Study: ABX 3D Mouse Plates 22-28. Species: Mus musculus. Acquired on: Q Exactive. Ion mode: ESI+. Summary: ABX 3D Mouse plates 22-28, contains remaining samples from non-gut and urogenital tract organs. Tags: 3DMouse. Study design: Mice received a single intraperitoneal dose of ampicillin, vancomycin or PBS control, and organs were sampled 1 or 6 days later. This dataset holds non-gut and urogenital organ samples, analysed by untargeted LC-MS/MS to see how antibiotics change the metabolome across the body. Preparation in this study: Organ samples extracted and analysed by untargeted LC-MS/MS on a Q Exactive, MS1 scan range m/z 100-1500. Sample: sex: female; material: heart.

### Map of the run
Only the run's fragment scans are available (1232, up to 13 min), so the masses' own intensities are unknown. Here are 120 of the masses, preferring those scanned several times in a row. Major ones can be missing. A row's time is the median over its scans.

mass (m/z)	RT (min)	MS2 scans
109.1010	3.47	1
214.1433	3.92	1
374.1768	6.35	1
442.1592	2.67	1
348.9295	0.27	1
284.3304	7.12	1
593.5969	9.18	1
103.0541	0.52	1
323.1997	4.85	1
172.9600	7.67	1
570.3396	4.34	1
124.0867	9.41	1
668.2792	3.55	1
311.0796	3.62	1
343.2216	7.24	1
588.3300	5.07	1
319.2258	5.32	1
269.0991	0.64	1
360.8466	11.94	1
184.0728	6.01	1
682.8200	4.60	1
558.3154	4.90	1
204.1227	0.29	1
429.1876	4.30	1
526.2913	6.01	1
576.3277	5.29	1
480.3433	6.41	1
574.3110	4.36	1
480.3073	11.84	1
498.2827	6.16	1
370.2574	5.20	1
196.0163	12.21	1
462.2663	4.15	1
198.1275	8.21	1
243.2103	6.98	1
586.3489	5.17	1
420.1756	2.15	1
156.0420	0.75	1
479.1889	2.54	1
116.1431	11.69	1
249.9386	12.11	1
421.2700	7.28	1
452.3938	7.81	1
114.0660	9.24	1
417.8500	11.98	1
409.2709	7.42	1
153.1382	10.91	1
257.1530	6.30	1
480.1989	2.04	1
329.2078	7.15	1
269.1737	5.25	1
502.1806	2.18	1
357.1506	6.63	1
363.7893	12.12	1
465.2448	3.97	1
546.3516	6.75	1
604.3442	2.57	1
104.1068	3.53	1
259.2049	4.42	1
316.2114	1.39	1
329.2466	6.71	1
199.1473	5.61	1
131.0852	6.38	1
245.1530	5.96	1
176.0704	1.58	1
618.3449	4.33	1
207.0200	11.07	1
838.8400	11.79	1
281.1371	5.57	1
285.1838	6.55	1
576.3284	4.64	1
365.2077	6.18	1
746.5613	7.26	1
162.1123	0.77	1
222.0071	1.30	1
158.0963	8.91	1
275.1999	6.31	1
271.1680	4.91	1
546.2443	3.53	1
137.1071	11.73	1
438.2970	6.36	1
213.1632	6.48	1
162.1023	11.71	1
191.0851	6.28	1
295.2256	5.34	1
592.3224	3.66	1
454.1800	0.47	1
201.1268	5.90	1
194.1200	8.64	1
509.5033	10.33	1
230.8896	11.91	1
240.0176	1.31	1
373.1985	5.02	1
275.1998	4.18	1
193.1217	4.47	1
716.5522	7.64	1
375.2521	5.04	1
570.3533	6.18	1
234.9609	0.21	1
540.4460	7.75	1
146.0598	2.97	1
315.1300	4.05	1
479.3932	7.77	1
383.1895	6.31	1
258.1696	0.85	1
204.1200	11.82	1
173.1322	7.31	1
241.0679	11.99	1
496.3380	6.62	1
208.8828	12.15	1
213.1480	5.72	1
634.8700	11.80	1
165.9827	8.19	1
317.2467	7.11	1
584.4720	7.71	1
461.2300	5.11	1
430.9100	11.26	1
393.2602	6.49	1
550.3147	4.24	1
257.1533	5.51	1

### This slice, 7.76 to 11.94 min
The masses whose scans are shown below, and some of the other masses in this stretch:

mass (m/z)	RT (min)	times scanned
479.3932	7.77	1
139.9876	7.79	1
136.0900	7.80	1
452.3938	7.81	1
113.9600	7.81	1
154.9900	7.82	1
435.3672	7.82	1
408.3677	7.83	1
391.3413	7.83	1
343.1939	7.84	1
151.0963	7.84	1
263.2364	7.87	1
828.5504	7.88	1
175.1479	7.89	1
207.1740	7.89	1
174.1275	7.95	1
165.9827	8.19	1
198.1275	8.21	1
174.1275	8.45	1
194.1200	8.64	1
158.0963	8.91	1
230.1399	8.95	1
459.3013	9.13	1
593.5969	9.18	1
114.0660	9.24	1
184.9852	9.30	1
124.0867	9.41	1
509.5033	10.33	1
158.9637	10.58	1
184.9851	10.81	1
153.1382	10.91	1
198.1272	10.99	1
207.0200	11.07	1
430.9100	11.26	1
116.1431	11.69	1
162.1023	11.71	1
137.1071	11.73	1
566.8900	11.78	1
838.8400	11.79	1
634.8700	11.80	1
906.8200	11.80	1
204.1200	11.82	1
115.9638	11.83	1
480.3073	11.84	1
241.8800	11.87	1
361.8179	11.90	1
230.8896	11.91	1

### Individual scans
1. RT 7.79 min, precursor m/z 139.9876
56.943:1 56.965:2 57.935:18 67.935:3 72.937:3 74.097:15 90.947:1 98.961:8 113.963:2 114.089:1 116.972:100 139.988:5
Likely inorganic or metal-containing ion. A better scan would help confirm this.

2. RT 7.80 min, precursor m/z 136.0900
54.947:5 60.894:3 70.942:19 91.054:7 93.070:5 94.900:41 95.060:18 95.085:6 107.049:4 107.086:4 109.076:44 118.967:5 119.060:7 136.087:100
By mass alone: 107.086 C8H11+, 107.049 C7H7O+, 91.054 C7H7+. Commonly read as 91.054 (benzyl or tropylium), though other structures fit. Formula: undetermined. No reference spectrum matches.

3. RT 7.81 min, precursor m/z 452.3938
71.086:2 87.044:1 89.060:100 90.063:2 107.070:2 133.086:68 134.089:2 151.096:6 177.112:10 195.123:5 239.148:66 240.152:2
[M+NH4]+ of C24H50O6; probably CCCCCCCCCCCCCCOCCOCCOCCOCCOCCO or a near isomer. Class: Organooxygen compounds.
Peak formulas, by exact mass: 151.096: C6H15O4+; 195.123: C8H19O5+; 239.148: C10H23O6+

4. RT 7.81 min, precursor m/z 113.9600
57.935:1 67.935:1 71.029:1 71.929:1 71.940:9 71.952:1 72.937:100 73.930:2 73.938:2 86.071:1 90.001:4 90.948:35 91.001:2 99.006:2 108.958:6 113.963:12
Likely inorganic or metal-containing ion.

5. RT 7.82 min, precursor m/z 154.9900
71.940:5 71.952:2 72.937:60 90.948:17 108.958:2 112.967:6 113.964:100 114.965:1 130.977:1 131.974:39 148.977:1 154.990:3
Likely inorganic or metal-containing ion.

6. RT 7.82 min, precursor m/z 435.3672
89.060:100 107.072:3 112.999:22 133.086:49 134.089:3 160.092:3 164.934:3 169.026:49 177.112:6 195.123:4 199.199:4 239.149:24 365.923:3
Elutes with scan 3, and the two masses fit one molecule, C24H50O6, as [M+NH4]+ there and [M+H]+ here. [M+H]+ of C24H50O6; probably CCCCCCCCCCCCCCOCCOCCOCCOCCOCCO or a near isomer. Class: Organooxygen compounds.
Peak formulas, by exact mass: 195.123: C8H19O5+; 239.149: C10H23O6+ loss of C14H28

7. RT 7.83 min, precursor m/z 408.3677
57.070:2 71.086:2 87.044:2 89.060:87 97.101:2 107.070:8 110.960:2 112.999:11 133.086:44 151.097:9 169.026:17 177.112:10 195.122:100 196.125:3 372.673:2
Tentatively 2-[2-[2-(2-tetradecoxyethoxy)ethoxy]ethoxy]ethanol, CCCCCCCCCCCCCCOCCOCCOCCOCCO or a related isomer (C22H46O5, [M+NH4]+). Class: Organooxygen compounds.
Peak formulas, by exact mass: 107.070: C4H11O3+; 151.097: C6H15O4+; 195.122: C8H19O5+

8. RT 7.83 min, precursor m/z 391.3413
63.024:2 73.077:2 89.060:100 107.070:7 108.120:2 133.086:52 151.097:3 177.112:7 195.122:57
Elutes with scan 7, and together they fit one molecule, C22H46O5, as [M+NH4]+ there and [M+H]+ here. [M+H]+ of C22H46O5; probably 2-[2-[2-(2-tetradecoxyethoxy)ethoxy]ethoxy]ethanol, CCCCCCCCCCCCCCOCCOCCOCCOCCO or a near isomer. Class: Organooxygen compounds.
Peak formulas, by exact mass: 107.070: C4H11O3+; 195.122: C8H19O5+ loss of C14H28

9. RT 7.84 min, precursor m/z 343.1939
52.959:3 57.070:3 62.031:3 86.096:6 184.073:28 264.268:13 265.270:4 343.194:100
By mass alone: 86.096 C5H12N+, 57.070 C4H9+. Formula: undetermined. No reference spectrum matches.

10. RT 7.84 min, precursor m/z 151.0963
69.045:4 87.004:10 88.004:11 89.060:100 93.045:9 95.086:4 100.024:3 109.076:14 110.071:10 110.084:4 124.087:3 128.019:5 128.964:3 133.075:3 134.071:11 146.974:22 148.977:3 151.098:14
[M+H]+ of C6H14O4, probably Triethylene glycol, OCCOCCOCCO. Class: Organooxygen compounds.
Peak formulas, by exact mass: 89.060: C4H9O2+ loss of C2H6O2; 151.098: C6H15O4+ precursor
Structure candidates for C6H14O4 [M+H]+, most likely first: Triethylene glycol, OCCOCCOCCO (0.79); something else (0.21)

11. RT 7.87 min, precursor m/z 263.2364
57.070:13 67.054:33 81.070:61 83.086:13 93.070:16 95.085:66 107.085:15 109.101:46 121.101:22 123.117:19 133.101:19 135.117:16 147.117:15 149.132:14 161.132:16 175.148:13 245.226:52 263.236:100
Composition C18H31O+; not identified further. Class: Fatty Acyls.
Peak formulas, by exact mass: 57.070: C4H9+; 67.054: C5H7+ loss of C13H24O; 81.070: C6H9+ loss of C12H22O; 83.086: C6H11+ loss of C12H20O; 93.070: C7H9+ loss of C11H22O; 95.085: C7H11+ loss of C11H20O; 107.085: C8H11+ loss of C10H20O; 109.101: C8H13+ loss of C10H18O; 121.101: C9H13+ loss of C9H18O; 123.117: C9H15+ loss of C9H16O; 133.101: C10H13+ loss of C8H18O; 135.117: C10H15+ loss of C8H16O; 147.117: C11H15+ loss of C7H16O; 149.132: C11H17+ loss of C7H14O; 161.132: C12H17+ loss of C6H14O; 175.148: C13H19+ loss of C5H12O; 245.226: C18H29+ loss of H2O; 263.236: C18H31O+ precursor

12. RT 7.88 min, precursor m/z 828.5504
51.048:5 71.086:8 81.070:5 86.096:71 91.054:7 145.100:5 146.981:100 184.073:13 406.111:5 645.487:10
Probably PC 38:6, C46H80NO8P, as [M+Na]+.
Peak formulas, by exact mass: 71.086: C5H11+; 81.070: C6H9+; 86.096: C5H12N+; 91.054: C7H7+; 145.100: C11H13+; 146.981: C2H5NaO4P+

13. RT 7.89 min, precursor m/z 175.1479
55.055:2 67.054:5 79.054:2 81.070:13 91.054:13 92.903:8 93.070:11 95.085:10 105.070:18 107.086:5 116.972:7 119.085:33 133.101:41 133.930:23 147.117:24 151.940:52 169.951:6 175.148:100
Composition C13H19+; not identified further.
Peak formulas, by exact mass: 67.054: C5H7+ loss of C8H12; 81.070: C6H9+ loss of C7H10; 91.054: C7H7+ loss of C6H12; 93.070: C7H9+ loss of C6H10; 95.085: C7H11+ loss of C6H8; 105.070: C8H9+ loss of C5H10; 107.086: C8H11+ loss of C5H8; 119.085: C9H11+ loss of C4H8; 133.101: C10H13+ loss of C3H6; 147.117: C11H15+ loss of C2H4; 175.148: C13H19+ precursor

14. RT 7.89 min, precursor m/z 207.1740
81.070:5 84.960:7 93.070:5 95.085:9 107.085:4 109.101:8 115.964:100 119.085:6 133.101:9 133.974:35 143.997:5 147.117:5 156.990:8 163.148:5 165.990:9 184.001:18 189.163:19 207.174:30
C14H23O+; most likely C14H22O as [M+H]+. No structure assigned. Some main peaks are unassigned, so the spectrum may be mixed.

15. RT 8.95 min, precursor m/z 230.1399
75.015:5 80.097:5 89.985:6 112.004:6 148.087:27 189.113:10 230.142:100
By mass alone: 148.087 C8H10N3+. Ranked ion formulas (unconfirmed): C12H16N5+ 0.11. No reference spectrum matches.

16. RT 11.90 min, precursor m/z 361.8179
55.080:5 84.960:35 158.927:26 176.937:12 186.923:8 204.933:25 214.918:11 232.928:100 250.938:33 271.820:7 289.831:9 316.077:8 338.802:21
Likely inorganic or metal-containing ion.

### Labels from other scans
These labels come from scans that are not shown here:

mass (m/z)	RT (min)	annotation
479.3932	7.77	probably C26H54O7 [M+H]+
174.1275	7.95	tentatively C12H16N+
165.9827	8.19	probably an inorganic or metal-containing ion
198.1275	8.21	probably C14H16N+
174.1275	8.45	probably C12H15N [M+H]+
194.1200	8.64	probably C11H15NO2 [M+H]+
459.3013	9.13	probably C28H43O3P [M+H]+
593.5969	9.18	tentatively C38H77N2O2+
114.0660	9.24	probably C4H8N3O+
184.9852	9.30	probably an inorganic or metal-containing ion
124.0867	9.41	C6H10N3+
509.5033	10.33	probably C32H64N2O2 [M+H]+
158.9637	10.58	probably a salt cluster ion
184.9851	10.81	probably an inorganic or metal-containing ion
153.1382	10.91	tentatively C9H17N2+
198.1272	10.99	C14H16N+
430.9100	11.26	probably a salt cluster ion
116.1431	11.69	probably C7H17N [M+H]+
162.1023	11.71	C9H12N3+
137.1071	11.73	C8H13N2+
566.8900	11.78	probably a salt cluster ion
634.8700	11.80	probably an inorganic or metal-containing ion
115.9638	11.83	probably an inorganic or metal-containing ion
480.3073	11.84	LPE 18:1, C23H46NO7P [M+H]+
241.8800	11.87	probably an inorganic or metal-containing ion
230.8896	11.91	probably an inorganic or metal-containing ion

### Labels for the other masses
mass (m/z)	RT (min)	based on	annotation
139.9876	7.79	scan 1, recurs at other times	probably an inorganic or metal-containing ion (perhaps background, or a peak's tail)
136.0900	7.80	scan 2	no label
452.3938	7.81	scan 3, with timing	probably [M+NH4]+ of the molecule that gives 435.3672 (likely CCCCCCCCCCCCCCOCCOCCOCCOCCOCCO or an isomer), usually a lab contaminant
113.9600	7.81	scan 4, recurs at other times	probably an inorganic or metal-containing ion (perhaps background, or a peak's tail)
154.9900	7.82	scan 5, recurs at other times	probably an inorganic or metal-containing ion (perhaps background, or a peak's tail)
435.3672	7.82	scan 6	likely CCCCCCCCCCCCCCOCCOCCOCCOCCOCCO or an isomer, C24H50O6 [M+H]+, usually a lab contaminant
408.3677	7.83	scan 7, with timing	probably [M+NH4]+ of the molecule that gives 391.3413 (C22H46O5), usually a lab contaminant
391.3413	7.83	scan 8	likely 2-[2-[2-(2-tetradecoxyethoxy)ethoxy]ethoxy]ethanol or an isomer, C22H46O5 [M+H]+, usually a lab contaminant
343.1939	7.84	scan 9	no label
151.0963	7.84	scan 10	likely Triethylene glycol, C6H14O4 [M+H]+, usually a lab contaminant
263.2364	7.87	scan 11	C18H31O+
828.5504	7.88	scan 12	likely PC 38:6, C46H80NO8P [M+Na]+
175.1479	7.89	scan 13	C13H19+
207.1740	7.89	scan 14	probably C14H22O [M+H]+ (the spectrum may be mixed)
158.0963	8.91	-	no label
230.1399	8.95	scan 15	no label
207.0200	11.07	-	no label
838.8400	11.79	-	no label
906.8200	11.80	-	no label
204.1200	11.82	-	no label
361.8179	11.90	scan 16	probably an inorganic or metal-containing ion

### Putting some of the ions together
- At 7.82 min, 2 masses probably come from one molecule, likely CCCCCCCCCCCCCCOCCOCCOCCOCCOCCO or an isomer (C24H50O6), usually a lab contaminant: 435.3672 [M+H]+ and 452.3938 [M+NH4]+.
- At 7.83 min, 2 masses probably come from one molecule, likely 2-[2-[2-(2-tetradecoxyethoxy)ethoxy]ethoxy]ethanol or an isomer (C22H46O5), usually a lab contaminant: 391.3413 [M+H]+ and 408.3677 [M+NH4]+.